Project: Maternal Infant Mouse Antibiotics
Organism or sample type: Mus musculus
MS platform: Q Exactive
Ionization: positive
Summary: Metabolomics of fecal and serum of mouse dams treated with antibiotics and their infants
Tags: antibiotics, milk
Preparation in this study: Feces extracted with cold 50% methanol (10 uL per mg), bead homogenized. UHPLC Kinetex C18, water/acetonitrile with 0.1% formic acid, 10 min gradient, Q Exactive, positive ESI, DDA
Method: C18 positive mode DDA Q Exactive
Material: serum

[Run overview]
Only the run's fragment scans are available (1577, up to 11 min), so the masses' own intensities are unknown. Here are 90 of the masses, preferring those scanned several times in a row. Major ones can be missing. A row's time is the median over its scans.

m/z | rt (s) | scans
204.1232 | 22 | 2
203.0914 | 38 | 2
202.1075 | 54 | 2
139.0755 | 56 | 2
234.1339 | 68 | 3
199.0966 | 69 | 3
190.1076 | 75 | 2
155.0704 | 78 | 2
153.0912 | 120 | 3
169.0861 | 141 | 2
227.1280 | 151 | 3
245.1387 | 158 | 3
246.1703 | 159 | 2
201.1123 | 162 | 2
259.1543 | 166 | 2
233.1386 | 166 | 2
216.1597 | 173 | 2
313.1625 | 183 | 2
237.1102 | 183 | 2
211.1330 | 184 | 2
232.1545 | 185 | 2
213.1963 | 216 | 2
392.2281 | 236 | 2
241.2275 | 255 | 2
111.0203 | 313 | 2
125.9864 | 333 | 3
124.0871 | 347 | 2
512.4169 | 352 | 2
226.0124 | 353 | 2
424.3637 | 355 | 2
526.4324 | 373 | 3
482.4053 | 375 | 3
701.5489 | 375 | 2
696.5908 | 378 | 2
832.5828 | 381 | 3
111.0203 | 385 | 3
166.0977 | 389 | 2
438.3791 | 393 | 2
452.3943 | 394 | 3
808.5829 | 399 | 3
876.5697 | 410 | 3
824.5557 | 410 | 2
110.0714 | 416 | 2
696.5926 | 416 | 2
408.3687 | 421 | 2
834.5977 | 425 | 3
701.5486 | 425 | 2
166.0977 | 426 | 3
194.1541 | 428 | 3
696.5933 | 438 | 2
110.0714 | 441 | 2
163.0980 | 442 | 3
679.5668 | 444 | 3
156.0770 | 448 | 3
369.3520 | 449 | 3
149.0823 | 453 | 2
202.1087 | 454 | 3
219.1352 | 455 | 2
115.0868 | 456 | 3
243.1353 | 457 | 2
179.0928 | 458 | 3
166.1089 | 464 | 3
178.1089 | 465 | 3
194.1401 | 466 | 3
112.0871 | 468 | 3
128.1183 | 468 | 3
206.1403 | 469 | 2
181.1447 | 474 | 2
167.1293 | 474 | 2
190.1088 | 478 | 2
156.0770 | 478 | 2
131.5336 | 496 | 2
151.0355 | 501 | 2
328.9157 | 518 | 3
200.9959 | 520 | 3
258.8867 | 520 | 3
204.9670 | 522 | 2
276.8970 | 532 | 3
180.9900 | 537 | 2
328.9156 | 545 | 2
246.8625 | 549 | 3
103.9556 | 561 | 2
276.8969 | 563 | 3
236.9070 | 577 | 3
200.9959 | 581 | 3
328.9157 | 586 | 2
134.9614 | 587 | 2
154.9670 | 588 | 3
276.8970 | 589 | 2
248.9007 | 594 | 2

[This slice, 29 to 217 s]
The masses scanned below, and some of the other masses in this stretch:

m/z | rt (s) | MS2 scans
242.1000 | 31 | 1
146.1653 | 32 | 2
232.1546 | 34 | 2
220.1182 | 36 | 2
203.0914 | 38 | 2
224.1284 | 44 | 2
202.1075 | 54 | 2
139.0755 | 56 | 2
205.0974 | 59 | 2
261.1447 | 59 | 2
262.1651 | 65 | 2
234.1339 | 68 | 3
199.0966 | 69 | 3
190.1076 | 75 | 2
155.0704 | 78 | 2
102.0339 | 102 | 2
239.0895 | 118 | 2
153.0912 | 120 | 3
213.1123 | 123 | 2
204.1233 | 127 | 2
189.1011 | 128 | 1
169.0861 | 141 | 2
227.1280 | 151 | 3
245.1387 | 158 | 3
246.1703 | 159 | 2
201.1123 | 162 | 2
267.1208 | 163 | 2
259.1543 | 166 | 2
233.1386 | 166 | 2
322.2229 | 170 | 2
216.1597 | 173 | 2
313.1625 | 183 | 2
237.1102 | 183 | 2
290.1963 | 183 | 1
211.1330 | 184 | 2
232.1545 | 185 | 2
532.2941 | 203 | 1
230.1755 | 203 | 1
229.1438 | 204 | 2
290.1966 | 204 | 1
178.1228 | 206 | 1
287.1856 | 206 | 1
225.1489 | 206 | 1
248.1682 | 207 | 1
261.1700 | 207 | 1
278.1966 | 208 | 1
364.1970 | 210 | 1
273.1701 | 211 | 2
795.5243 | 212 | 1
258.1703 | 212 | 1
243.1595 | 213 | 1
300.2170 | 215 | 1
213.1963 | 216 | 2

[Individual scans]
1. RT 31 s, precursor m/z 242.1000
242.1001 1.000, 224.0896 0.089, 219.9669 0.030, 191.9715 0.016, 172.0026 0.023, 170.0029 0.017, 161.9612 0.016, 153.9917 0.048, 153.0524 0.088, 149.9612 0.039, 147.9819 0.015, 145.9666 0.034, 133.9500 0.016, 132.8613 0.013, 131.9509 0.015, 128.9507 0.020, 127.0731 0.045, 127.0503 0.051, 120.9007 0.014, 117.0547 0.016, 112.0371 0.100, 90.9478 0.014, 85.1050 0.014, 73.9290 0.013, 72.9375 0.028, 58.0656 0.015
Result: [M+Na]+ of C9H17NO5; best candidate, uncertain: pantothenic acid, CC(C)(CO)C(O)C(=O)NCCC(=O)O.

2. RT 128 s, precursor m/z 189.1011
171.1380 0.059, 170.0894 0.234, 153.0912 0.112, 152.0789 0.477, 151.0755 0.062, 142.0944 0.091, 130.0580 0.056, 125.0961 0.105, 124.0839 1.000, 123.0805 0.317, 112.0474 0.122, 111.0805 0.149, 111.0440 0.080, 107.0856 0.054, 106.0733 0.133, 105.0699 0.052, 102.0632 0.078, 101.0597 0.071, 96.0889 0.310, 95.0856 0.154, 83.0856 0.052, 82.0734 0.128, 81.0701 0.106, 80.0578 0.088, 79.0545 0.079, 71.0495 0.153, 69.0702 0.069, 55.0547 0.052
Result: Small ions: 125.0961 C8H13O+, 123.0805 C8H11O+, 111.0805 C7H11O+, 107.0856 C8H11+, 105.0699 C8H9+, 95.0856 C7H11+, 83.0856 C6H11+, 81.0701 C6H9+, 79.0545 C6H7+, 71.0495 C4H7O+, 69.0702 C5H9+, 55.0547 C4H7+.

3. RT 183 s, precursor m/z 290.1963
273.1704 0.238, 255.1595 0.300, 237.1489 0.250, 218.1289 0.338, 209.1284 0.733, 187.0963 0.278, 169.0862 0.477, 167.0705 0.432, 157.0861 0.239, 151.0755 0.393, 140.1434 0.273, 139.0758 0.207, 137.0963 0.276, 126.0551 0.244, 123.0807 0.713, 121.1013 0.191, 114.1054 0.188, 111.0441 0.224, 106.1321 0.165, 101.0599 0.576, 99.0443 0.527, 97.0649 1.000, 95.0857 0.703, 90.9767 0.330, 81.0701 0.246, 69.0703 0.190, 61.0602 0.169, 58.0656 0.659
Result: Ion formula probably C14H28NO5+. Estimated probability 0.55.
Peak formulas, by exact mass: 58.0656 C3H8N+ | 69.0703 C5H9+ | 81.0701 C6H9+ | 95.0857 C7H11+ (C7H17NO5 lost) | 97.0649 C6H9O+ (C8H19NO4 lost) | 99.0443 C5H7O2+ (C9H21NO3 lost) | 101.0599 C5H9O2+ (C9H19NO3 lost) | 111.0441 C6H7O2+ | 121.1013 C9H13+ | 123.0807 C8H11O+ | 126.0551 C6H8NO2+ | 137.0963 C9H13O+ | 139.0758 C8H11O2+ | 140.1434 C9H18N+ (C5H10O5 lost) | 151.0755 C9H11O2+ | 157.0861 C8H13O3+ (C6H15NO2 lost) | 187.0963 C9H15O4+ (C5H13NO lost) | 237.1489 C14H21O3+ (2 H2O + NH3 lost) | 255.1595 C14H23O4+ (H2O + NH3 lost) | 273.1704 C14H25O5+ (NH3 lost)

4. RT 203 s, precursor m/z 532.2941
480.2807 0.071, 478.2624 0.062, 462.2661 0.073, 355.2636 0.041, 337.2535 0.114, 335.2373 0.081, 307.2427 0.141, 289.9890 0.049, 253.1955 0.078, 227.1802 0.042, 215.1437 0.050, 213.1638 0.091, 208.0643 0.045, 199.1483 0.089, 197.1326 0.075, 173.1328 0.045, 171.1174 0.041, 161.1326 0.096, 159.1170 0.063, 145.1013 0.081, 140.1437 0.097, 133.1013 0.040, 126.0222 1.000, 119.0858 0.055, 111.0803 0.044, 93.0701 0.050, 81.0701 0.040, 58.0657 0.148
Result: C26H46NO8S+; most likely C26H45NO8S as [M+H]+. No structure assigned. Estimated probability 0.93. Likely class: Steroids and steroid derivatives.
Peak formulas, by exact mass: 58.0657 C3H8N+ | 81.0701 C6H9+ | 93.0701 C7H9+ | 111.0803 C7H11O+ | 119.0858 C9H11+ | 126.0222 C2H8NO3S+ | 140.1437 C9H18N+ | 145.1013 C11H13+ | 159.1170 C12H15+ | 161.1326 C12H17+ | 171.1174 C13H15+ | 173.1328 C13H17+ | 197.1326 C15H17+ | 199.1483 C15H19+ | 208.0643 C7H14NO4S+ | 213.1638 C16H21+ | 215.1437 C15H19O+ | 227.1802 C17H23+ | 253.1955 C19H25+ | 307.2427 C23H31+ | 335.2373 C24H31O+ | 337.2535 C24H33O+ | 355.2636 C24H35O2+ | 478.2624 C26H40NO5S+ (3 H2O lost)
Candidates for C26H45NO8S [M+H]+, with the chance of each: 0.09 CC(CC(O)C(=O)NCCS(=O)(=O)O)C1CC(O)C2C3C(O)CC4CC(O)CCC4(C)C3CCC12C | 0.08 CC(CC(O)C(=O)NCCS(=O)(=O)O)C1CCC2C3C(O)C(O)C4CC(O)CCC4(C)C3CCC12C (in silico) | 0.83 something else

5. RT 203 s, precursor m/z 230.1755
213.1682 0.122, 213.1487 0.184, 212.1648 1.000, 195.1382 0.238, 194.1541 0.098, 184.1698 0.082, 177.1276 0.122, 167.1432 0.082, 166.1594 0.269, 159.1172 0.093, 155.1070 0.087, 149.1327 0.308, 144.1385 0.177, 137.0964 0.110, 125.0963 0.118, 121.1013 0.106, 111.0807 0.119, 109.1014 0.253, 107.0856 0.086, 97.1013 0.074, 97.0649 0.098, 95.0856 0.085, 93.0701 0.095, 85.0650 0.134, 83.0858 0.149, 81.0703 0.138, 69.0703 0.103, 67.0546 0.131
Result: C12H24NO3+; most likely C12H23NO3 as [M+H]+. No structure assigned. Estimated probability 0.93. Likely class: Fatty Acyls.
Peak formulas, by exact mass: 67.0546 C5H7+ (C7H17NO3 lost) | 69.0703 C5H9+ (C7H15NO3 lost) | 81.0703 C6H9+ (C6H15NO3 lost) | 83.0858 C6H11+ (C6H13NO3 lost) | 85.0650 C5H9O+ (C7H15NO2 lost) | 93.0701 C7H9+ | 95.0856 C7H11+ (C5H13NO3 lost) | 97.0649 C6H9O+ (C6H15NO2 lost) | 97.1013 C7H13+ (C5H11NO3 lost) | 107.0856 C8H11+ | 109.1014 C8H13+ (C4H11NO3 lost) | 111.0807 C7H11O+ (C5H13NO2 lost) | 121.1013 C9H13+ | 125.0963 C8H13O+ (C4H11NO2 lost) | 137.0964 C9H13O+ | 144.1385 C8H18NO+ (C4H6O2 lost) | 149.1327 C11H17+ | 155.1070 C9H15O2+ (C3H9NO lost) | 159.1172 C12H15+ | 166.1594 C11H20N+ (CH2O2 + H2O lost) | 167.1432 C11H19O+ (CH5NO2 lost) | 177.1276 C12H17O+ (2 H2O + NH3 lost) | 184.1698 C11H22NO+ (CH2O2 lost) | 194.1541 C12H20NO+ (2 H2O lost) | 195.1382 C12H19O2+ (H2O + NH3 lost) | 212.1648 C12H22NO2+ (H2O lost) | 213.1487 C12H21O3+ (NH3 lost)
Candidates for C12H23NO3 [M+H]+, with the chance of each: 0.21 12-amino-12-oxododecanoic acid, NC(=O)CCCCCCCCCCC(=O)O (in silico) | 0.79 something else

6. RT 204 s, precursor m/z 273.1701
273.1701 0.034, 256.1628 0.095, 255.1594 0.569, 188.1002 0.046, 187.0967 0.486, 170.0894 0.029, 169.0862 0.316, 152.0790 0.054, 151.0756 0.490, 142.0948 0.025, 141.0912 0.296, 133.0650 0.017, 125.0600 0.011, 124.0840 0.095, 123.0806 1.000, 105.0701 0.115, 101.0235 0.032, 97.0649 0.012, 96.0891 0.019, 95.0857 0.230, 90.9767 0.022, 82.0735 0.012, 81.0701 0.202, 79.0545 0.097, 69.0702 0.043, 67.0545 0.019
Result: Ion formula C14H25O5+; adduct and structure open. Estimated probability 0.99.
Peak formulas, by exact mass: 69.0702 C5H9+ | 79.0545 C6H7+ (C8H18O5 lost) | 81.0701 C6H9+ (C8H16O5 lost) | 95.0857 C7H11+ (C7H14O5 lost) | 105.0701 C8H9+ | 123.0806 C8H11O+ (C6H14O4 lost) | 141.0912 C8H13O2+ (C6H12O3 lost) | 169.0862 C9H13O3+ (C5H12O2 lost) | 187.0967 C9H15O4+ (C5H10O lost) | 255.1594 C14H23O4+ (H2O lost) | 273.1701 C14H25O5+ precursor

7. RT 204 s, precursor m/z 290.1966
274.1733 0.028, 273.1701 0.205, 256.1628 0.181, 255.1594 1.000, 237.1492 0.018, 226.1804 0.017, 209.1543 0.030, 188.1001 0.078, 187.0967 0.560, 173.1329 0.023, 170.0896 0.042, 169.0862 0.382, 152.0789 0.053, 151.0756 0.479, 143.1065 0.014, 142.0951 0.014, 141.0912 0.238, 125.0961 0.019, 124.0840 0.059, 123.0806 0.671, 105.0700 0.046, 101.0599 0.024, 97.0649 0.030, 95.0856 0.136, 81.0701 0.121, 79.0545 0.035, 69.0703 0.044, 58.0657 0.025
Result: C14H28NO5+; most likely C14H24O5 as [M+NH4]+. No structure assigned. Estimated probability 0.97.
Peak formulas, by exact mass: 69.0703 C5H9+ | 81.0701 C6H9+ | 95.0856 C7H11+ (C7H17NO5 lost) | 105.0700 C8H9+ | 123.0806 C8H11O+ | 141.0912 C8H13O2+ (C6H15NO3 lost) | 151.0756 C9H11O2+ | 187.0967 C9H15O4+ (C5H13NO lost) | 255.1594 C14H23O4+ (H2O + NH3 lost) | 273.1701 C14H25O5+ (NH3 lost)

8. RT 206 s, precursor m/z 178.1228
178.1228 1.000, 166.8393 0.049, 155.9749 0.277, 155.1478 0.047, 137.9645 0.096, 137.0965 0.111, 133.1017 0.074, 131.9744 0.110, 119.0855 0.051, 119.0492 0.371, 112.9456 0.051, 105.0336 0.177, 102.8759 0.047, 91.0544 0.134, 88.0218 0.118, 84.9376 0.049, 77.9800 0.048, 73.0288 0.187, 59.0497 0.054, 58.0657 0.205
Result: Ion formula C11H16NO+; adduct and structure open. Estimated probability 1.00.
Peak formulas, by exact mass: 58.0657 C3H8N+ (C8H8O lost) | 59.0497 C3H7O+ (C8H9N lost) | 91.0544 C7H7+ (C4H9NO lost) | 105.0336 C7H5O+ (C4H11N lost) | 119.0492 C8H7O+ (C3H9N lost) | 119.0855 C9H11+ (C2H5NO lost) | 133.1017 C10H13+ (CH3NO lost) | 137.0965 C9H13O+ (C2H3N lost) | 178.1228 C11H16NO+ precursor

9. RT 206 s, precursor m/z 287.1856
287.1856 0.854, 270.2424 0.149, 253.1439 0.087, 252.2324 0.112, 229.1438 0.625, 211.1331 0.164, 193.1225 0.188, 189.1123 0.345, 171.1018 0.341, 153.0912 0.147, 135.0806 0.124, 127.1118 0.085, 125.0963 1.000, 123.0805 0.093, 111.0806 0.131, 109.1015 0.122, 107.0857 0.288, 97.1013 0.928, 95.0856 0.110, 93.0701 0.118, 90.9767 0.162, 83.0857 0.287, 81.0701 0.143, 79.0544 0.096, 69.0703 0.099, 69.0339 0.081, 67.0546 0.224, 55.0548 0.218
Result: Ion formula probably C15H27O5+. Estimated probability 0.76.
Peak formulas, by exact mass: 55.0548 C4H7+ | 67.0546 C5H7+ | 69.0339 C4H5O+ | 69.0703 C5H9+ | 79.0544 C6H7+ | 81.0701 C6H9+ | 83.0857 C6H11+ | 93.0701 C7H9+ (C8H18O5 lost) | 95.0856 C7H11+ (C8H16O5 lost) | 97.1013 C7H13+ (C8H14O5 lost) | 107.0857 C8H11+ (C7H16O5 lost) | 109.1015 C8H13+ (C7H14O5 lost) | 111.0806 C7H11O+ (C8H16O4 lost) | 123.0805 C8H11O+ (C7H16O4 lost) | 125.0963 C8H13O+ (C7H14O4 lost) | 127.1118 C8H15O+ (C7H12O4 lost) | 135.0806 C9H11O+ | 153.0912 C9H13O2+ (C6H14O3 lost) | 171.1018 C9H15O3+ (C6H12O2 lost) | 189.1123 C9H17O4+ (C6H10O lost) | 193.1225 C12H17O2+ | 211.1331 C12H19O3+ (C3H8O2 lost) | 229.1438 C12H21O4+ (C3H6O lost) | 253.1439 C14H21O4+ | 287.1856 C15H27O5+ precursor

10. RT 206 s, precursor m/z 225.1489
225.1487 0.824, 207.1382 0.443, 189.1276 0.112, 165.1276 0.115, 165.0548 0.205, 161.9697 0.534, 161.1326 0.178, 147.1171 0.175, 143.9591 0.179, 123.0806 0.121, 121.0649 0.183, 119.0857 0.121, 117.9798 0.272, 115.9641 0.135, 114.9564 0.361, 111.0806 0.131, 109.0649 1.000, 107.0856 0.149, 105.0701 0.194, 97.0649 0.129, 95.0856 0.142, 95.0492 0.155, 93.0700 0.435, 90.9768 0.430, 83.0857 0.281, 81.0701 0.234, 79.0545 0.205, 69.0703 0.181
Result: Ion formula C13H21O3+; adduct and structure open. Estimated probability 1.00.
Peak formulas, by exact mass: 69.0703 C5H9+ (C8H12O3 lost) | 79.0545 C6H7+ (C7H14O3 lost) | 81.0701 C6H9+ (C7H12O3 lost) | 83.0857 C6H11+ (C7H10O3 lost) | 93.0700 C7H9+ (C6H12O3 lost) | 95.0492 C6H7O+ (C7H14O2 lost) | 95.0856 C7H11+ (C6H10O3 lost) | 97.0649 C6H9O+ (C7H12O2 lost) | 105.0701 C8H9+ (C5H12O3 lost) | 107.0856 C8H11+ (C5H10O3 lost) | 109.0649 C7H9O+ (C6H12O2 lost) | 111.0806 C7H11O+ (C6H10O2 lost) | 119.0857 C9H11+ (C4H10O3 lost) | 121.0649 C8H9O+ (C5H12O2 lost) | 123.0806 C8H11O+ (C5H10O2 lost) | 147.1171 C11H15+ (C2H6O3 lost) | 161.1326 C12H17+ (CH2O2 + H2O lost) | 165.1276 C11H17O+ (C2H4O2 lost) | 189.1276 C13H17O+ (2 H2O lost) | 207.1382 C13H19O2+ (H2O lost) | 225.1487 C13H21O3+ precursor
Candidates for C13H20O3 [M+H]+, with the chance of each: 0.10 Methyl jasmonate, CCC=CCC1C(=O)CCC1CC(=O)OC | 0.07 CCC=CCC1C(=O)CCC1CCC(=O)O | 0.83 something else

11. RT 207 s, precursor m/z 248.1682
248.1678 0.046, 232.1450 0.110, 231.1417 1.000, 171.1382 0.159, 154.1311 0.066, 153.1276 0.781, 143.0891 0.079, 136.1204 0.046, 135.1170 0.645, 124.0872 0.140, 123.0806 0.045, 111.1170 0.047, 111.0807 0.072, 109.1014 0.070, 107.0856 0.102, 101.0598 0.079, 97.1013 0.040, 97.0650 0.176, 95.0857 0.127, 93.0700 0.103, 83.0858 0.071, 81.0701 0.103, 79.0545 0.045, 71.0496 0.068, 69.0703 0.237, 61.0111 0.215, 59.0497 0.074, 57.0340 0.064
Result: Ion formula C12H26NO2S+; adduct and structure open. Estimated probability 0.98.
Peak formulas, by exact mass: 57.0340 C3H5O+ (C9H21NOS lost) | 59.0497 C3H7O+ (C9H19NOS lost) | 61.0111 C2H5S+ (C10H21NO2 lost) | 69.0703 C5H9+ (C7H17NO2S lost) | 71.0496 C4H7O+ (C8H19NOS lost) | 79.0545 C6H7+ | 81.0701 C6H9+ | 83.0858 C6H11+ (C6H15NO2S lost) | 93.0700 C7H9+ | 95.0857 C7H11+ | 97.0650 C6H9O+ | 97.1013 C7H13+ (C5H13NO2S lost) | 101.0598 C5H9O2+ (C7H17NS lost) | 107.0856 C8H11+ | 109.1014 C8H13+ | 111.0807 C7H11O+ | 111.1170 C8H15+ (C4H11NO2S lost) | 123.0806 C8H11O+ | 135.1170 C10H15+ | 143.0891 C8H15S+ (C4H11NO2 lost) | 153.1276 C10H17O+ | 171.1382 C10H19O2+ (C2H7NS lost) | 231.1417 C12H23O2S+ (NH3 lost) | 248.1678 C12H26NO2S+ precursor

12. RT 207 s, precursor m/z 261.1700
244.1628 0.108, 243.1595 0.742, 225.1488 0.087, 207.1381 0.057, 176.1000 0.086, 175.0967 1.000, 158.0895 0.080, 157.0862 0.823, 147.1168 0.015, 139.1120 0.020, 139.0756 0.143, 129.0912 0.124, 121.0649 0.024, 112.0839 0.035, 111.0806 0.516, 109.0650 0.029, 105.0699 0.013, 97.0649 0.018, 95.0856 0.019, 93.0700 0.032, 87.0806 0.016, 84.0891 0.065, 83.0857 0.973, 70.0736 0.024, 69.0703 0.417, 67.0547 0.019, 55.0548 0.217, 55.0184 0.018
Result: C13H25O5+; most likely C13H24O5 as [M+H]+. No structure assigned. Estimated probability 1.00. Likely class: Hydroxy acids and derivatives.
Peak formulas, by exact mass: 55.0548 C4H7+ | 69.0703 C5H9+ (C8H16O5 lost) | 83.0857 C6H11+ (C7H14O5 lost) | 111.0806 C7H11O+ (C6H14O4 lost) | 129.0912 C7H13O2+ (C6H12O3 lost) | 139.0756 C8H11O2+ | 157.0862 C8H13O3+ (C5H12O2 lost) | 175.0967 C8H15O4+ (C5H10O lost) | 207.1381 C13H19O2+ (3 H2O lost) | 225.1488 C13H21O3+ (2 H2O lost) | 243.1595 C13H23O4+ (H2O lost)
Candidates for C13H24O5 [M+H]+, with the chance of each: 0.12 CC(C)(CO)COC(=O)CCCCCCC(=O)O (in silico) | 0.06 8-(5-hydroxypentoxy)-8-oxooctanoic acid, O=C(O)CCCCCCC(=O)OCCCCCO | 0.82 something else

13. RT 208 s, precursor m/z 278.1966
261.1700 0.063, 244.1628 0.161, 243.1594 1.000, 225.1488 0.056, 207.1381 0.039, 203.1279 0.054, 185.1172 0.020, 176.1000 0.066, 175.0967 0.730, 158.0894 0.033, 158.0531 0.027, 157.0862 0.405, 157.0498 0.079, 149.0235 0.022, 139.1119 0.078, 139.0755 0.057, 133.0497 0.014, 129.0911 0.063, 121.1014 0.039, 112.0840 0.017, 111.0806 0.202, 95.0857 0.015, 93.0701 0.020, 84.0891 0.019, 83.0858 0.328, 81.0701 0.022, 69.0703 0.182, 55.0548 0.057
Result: Appears at about the same time as scan 12, and together they fit one molecule, C13H24O5, as [M+H]+ there and [M+NH4]+ here. The ion is then C13H28NO5+.
Peak formulas, by exact mass: 55.0548 C4H7+ | 69.0703 C5H9+ | 83.0858 C6H11+ (C7H17NO5 lost) | 111.0806 C7H11O+ | 129.0911 C7H13O2+ (C6H15NO3 lost) | 139.0755 C8H11O2+ | 139.1119 C9H15O+ | 175.0967 C8H15O4+ (C5H13NO lost) | 203.1279 C10H19O4+ (C3H9NO lost) | 225.1488 C13H21O3+ (2 H2O + NH3 lost) | 243.1594 C13H23O4+ (H2O + NH3 lost) | 261.1700 C13H25O5+ (NH3 lost)
Candidates for C13H24O5 [M+NH4]+, with the chance of each: 0.17 CC(C)(CO)COC(=O)CCCCCCC(=O)O (in silico) | 0.08 8-(5-hydroxypentoxy)-8-oxooctanoic acid, O=C(O)CCCCCCC(=O)OCCCCCO | 0.75 something else

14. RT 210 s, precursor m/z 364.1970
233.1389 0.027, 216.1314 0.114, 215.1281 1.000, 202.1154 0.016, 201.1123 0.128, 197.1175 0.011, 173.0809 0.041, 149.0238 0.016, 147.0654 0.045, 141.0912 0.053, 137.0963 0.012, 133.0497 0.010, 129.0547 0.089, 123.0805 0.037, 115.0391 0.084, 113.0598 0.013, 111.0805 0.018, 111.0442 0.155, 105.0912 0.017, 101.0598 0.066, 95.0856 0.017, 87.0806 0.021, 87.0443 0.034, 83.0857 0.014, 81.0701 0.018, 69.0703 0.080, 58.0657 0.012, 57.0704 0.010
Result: C16H30NO8+; most likely C16H26O8 as [M+NH4]+. No structure assigned. Estimated probability 0.99. Likely class: Carboxylic acids and derivatives.
Peak formulas, by exact mass: 69.0703 C5H9+ | 101.0598 C5H9O2+ | 111.0442 C6H7O2+ | 115.0391 C5H7O3+ | 129.0547 C6H9O3+ | 141.0912 C8H13O2+ | 147.0654 C6H11O4+ | 173.0809 C8H13O4+ (C8H17NO4 lost) | 201.1123 C10H17O4+ (C6H13NO4 lost) | 215.1281 C11H19O4+ (C5H11NO4 lost)

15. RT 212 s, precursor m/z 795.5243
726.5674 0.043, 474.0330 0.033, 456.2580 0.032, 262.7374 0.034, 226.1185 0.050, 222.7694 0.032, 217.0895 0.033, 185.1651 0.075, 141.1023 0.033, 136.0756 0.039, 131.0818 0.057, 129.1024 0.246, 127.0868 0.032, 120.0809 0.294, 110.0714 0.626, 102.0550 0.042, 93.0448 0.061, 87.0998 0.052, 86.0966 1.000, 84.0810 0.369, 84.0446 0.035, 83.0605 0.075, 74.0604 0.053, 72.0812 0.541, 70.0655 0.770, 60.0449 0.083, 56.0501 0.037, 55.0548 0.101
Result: Small ions: 131.0818 C5H11N2O2+, 129.1024 C6H13N2O+, 120.0809 C8H10N+, 110.0714 C5H8N3+, 93.0448 C5H5N2+, 86.0966 C5H12N+, 84.0810 C5H10N+, 83.0605 C4H7N2+, 74.0604 C3H8NO+, 72.0812 C4H10N+, 70.0655 C4H8N+, 60.0449 C2H6NO+, 55.0548 C4H7+. Often a marker: 120.0809 (phenylalanine immonium), 110.0714 (histidine immonium), 86.0966 (leucine or isoleucine immonium); isomers are possible.

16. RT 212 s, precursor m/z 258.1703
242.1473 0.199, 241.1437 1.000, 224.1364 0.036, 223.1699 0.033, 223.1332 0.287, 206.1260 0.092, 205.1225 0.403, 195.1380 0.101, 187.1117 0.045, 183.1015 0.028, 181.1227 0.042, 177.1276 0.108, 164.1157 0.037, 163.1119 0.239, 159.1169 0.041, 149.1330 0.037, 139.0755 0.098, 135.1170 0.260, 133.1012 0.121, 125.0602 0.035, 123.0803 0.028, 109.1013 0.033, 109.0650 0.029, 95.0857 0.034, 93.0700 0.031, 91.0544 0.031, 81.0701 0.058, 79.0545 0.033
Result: C13H24NO4+; most likely C13H20O4 as [M+NH4]+. No structure assigned. Estimated probability 0.99.
Peak formulas, by exact mass: 81.0701 C6H9+ (C7H15NO4 lost) | 133.1012 C10H13+ | 135.1170 C10H15+ (C3H9NO4 lost) | 139.0755 C8H11O2+ (C5H13NO2 lost) | 159.1169 C12H15+ | 163.1119 C11H15O+ | 177.1276 C12H17O+ | 181.1227 C11H17O2+ (C2H7NO2 lost) | 187.1117 C13H15O+ | 195.1380 C12H19O2+ (CH5NO2 lost) | 205.1225 C13H17O2+ (2 H2O + NH3 lost) | 223.1332 C13H19O3+ (H2O + NH3 lost) | 241.1437 C13H21O4+ (NH3 lost)

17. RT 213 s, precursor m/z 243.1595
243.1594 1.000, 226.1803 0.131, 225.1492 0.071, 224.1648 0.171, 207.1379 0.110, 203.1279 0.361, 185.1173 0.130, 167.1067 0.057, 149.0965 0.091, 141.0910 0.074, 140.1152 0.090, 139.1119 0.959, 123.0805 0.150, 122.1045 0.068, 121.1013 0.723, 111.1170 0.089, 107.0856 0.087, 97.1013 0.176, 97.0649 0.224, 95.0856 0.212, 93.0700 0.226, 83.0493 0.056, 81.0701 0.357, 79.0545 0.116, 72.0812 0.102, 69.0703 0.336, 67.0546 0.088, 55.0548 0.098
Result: C13H23O4+; most likely C13H22O4 as [M+H]+. No structure assigned. Estimated probability 0.92.
Peak formulas, by exact mass: 55.0548 C4H7+ (C9H16O4 lost) | 67.0546 C5H7+ (C8H16O4 lost) | 69.0703 C5H9+ (C8H14O4 lost) | 79.0545 C6H7+ (C7H16O4 lost) | 81.0701 C6H9+ (C7H14O4 lost) | 83.0493 C5H7O+ (C8H16O3 lost) | 93.0700 C7H9+ (C6H14O4 lost) | 95.0856 C7H11+ (C6H12O4 lost) | 97.0649 C6H9O+ (C7H14O3 lost) | 97.1013 C7H13+ (C6H10O4 lost) | 107.0856 C8H11+ (C5H12O4 lost) | 111.1170 C8H15+ (C5H8O4 lost) | 121.1013 C9H13+ (C4H10O4 lost) | 123.0805 C8H11O+ (C5H12O3 lost) | 139.1119 C9H15O+ (C4H8O3 lost) | 141.0910 C8H13O2+ (C5H10O2 lost) | 149.0965 C10H13O+ | 167.1067 C10H15O2+ (C3H8O2 lost) | 185.1173 C10H17O3+ (C3H6O lost) | 203.1279 C10H19O4+ (C3H4 lost) | 207.1379 C13H19O2+ (2 H2O lost) | 225.1492 C13H21O3+ (H2O lost) | 243.1594 C13H23O4+ precursor
Candidates for C13H22O4 [M+H]+, with the chance of each: 0.24 1,5-dioxacyclopentadecane-6,15-dione, O=C1CCCCCCCCC(=O)OCCCO1 | 0.17 2-methyl-1,4-dioxacyclotetradecane-5,14-dione, CC1COC(=O)CCCCCCCCC(=O)O1 | 0.59 something else

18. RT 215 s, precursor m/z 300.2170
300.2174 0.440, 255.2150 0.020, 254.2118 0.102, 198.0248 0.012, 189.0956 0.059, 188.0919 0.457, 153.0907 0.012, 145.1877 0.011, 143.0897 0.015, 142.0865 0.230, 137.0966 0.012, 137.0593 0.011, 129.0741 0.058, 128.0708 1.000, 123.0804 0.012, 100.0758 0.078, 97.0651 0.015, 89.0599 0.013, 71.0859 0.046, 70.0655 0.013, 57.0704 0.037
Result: C16H30NO4+; most likely C16H29NO4 as [M+H]+. No structure assigned. Estimated probability 0.99. Likely class: Carboxylic acids and derivatives.
Peak formulas, by exact mass: 71.0859 C5H11+ | 100.0758 C5H10NO+ | 128.0708 C6H10NO2+ (C10H20O2 lost) | 142.0865 C7H12NO2+ (C9H18O2 lost) | 188.0919 C8H14NO4+ (C8H16 lost) | 254.2118 C15H28NO2+ (CH2O2 lost) | 300.2174 C16H30NO4+ precursor
Candidates for C16H29NO4 [M+H]+, with the chance of each: 0.22 4-(2-ethylhexoxy)-4-oxo-2-pyrrolidin-1-ylbutanoic acid, CCCCC(CC)COC(=O)CC(C(=O)O)N1CCCC1 | 0.08 CCCCC(CC)COC(=O)CCN1CCCC1C(=O)O (in silico) | 0.70 something else

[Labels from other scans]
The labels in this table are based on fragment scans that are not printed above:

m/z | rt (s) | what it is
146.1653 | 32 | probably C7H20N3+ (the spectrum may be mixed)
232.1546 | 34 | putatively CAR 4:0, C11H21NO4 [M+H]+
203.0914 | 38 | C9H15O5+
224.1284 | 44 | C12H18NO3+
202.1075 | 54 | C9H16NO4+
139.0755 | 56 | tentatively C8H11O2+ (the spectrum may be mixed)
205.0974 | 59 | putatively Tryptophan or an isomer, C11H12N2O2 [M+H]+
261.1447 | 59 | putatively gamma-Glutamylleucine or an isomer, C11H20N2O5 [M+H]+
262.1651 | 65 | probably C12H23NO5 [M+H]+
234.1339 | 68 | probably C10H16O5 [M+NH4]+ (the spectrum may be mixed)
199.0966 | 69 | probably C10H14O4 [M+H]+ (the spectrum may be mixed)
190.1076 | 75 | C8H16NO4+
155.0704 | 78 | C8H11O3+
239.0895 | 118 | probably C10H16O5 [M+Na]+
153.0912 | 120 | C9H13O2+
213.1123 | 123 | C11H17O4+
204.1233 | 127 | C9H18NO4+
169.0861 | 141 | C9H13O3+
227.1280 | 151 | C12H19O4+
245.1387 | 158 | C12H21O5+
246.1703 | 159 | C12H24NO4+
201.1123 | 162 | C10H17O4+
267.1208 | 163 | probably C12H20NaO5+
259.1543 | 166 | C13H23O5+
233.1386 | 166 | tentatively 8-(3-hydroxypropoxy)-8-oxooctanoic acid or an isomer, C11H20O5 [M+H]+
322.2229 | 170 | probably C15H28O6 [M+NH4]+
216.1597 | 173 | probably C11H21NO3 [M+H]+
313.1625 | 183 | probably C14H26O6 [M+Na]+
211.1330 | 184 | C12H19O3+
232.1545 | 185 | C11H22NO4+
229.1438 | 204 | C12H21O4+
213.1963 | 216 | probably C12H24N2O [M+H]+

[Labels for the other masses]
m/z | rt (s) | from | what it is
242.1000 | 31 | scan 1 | tentatively pantothenic acid, C9H17NO5 [M+Na]+
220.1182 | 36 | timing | probably [M+H]+ of the molecule that gives 242.1000 (tentatively pantothenic acid)
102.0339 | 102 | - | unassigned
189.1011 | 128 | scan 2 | unassigned
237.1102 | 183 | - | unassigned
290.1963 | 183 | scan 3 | tentatively C14H28NO5+
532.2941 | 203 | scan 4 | probably C26H45NO8S [M+H]+
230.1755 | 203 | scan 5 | probably C12H23NO3 [M+H]+
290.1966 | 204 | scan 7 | probably C14H24O5 [M+NH4]+
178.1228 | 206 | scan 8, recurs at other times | C11H16NO+ (perhaps background, or a peak's tail)
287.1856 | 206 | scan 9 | tentatively C15H27O5+
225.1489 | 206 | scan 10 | C13H21O3+
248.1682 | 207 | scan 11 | C12H26NO2S+
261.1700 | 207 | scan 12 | probably C13H24O5 [M+H]+
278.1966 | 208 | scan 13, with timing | probably [M+NH4]+ of the molecule that gives 261.1700 (C13H24O5)
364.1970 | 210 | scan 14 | probably C16H26O8 [M+NH4]+
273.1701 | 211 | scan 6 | C14H25O5+
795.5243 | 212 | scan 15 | unassigned
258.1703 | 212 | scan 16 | probably C13H20O4 [M+NH4]+
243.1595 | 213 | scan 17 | probably C13H22O4 [M+H]+
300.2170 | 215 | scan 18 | probably C16H29NO4 [M+H]+

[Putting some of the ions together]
- At 31 s, 2 masses probably come from one molecule, tentatively pantothenic acid (C9H17NO5): 242.1000 [M+Na]+ and 220.1182 [M+H]+.
- At 207 s, 2 masses probably come from one molecule, C13H24O5: 261.1700 [M+H]+ and 278.1966 [M+NH4]+.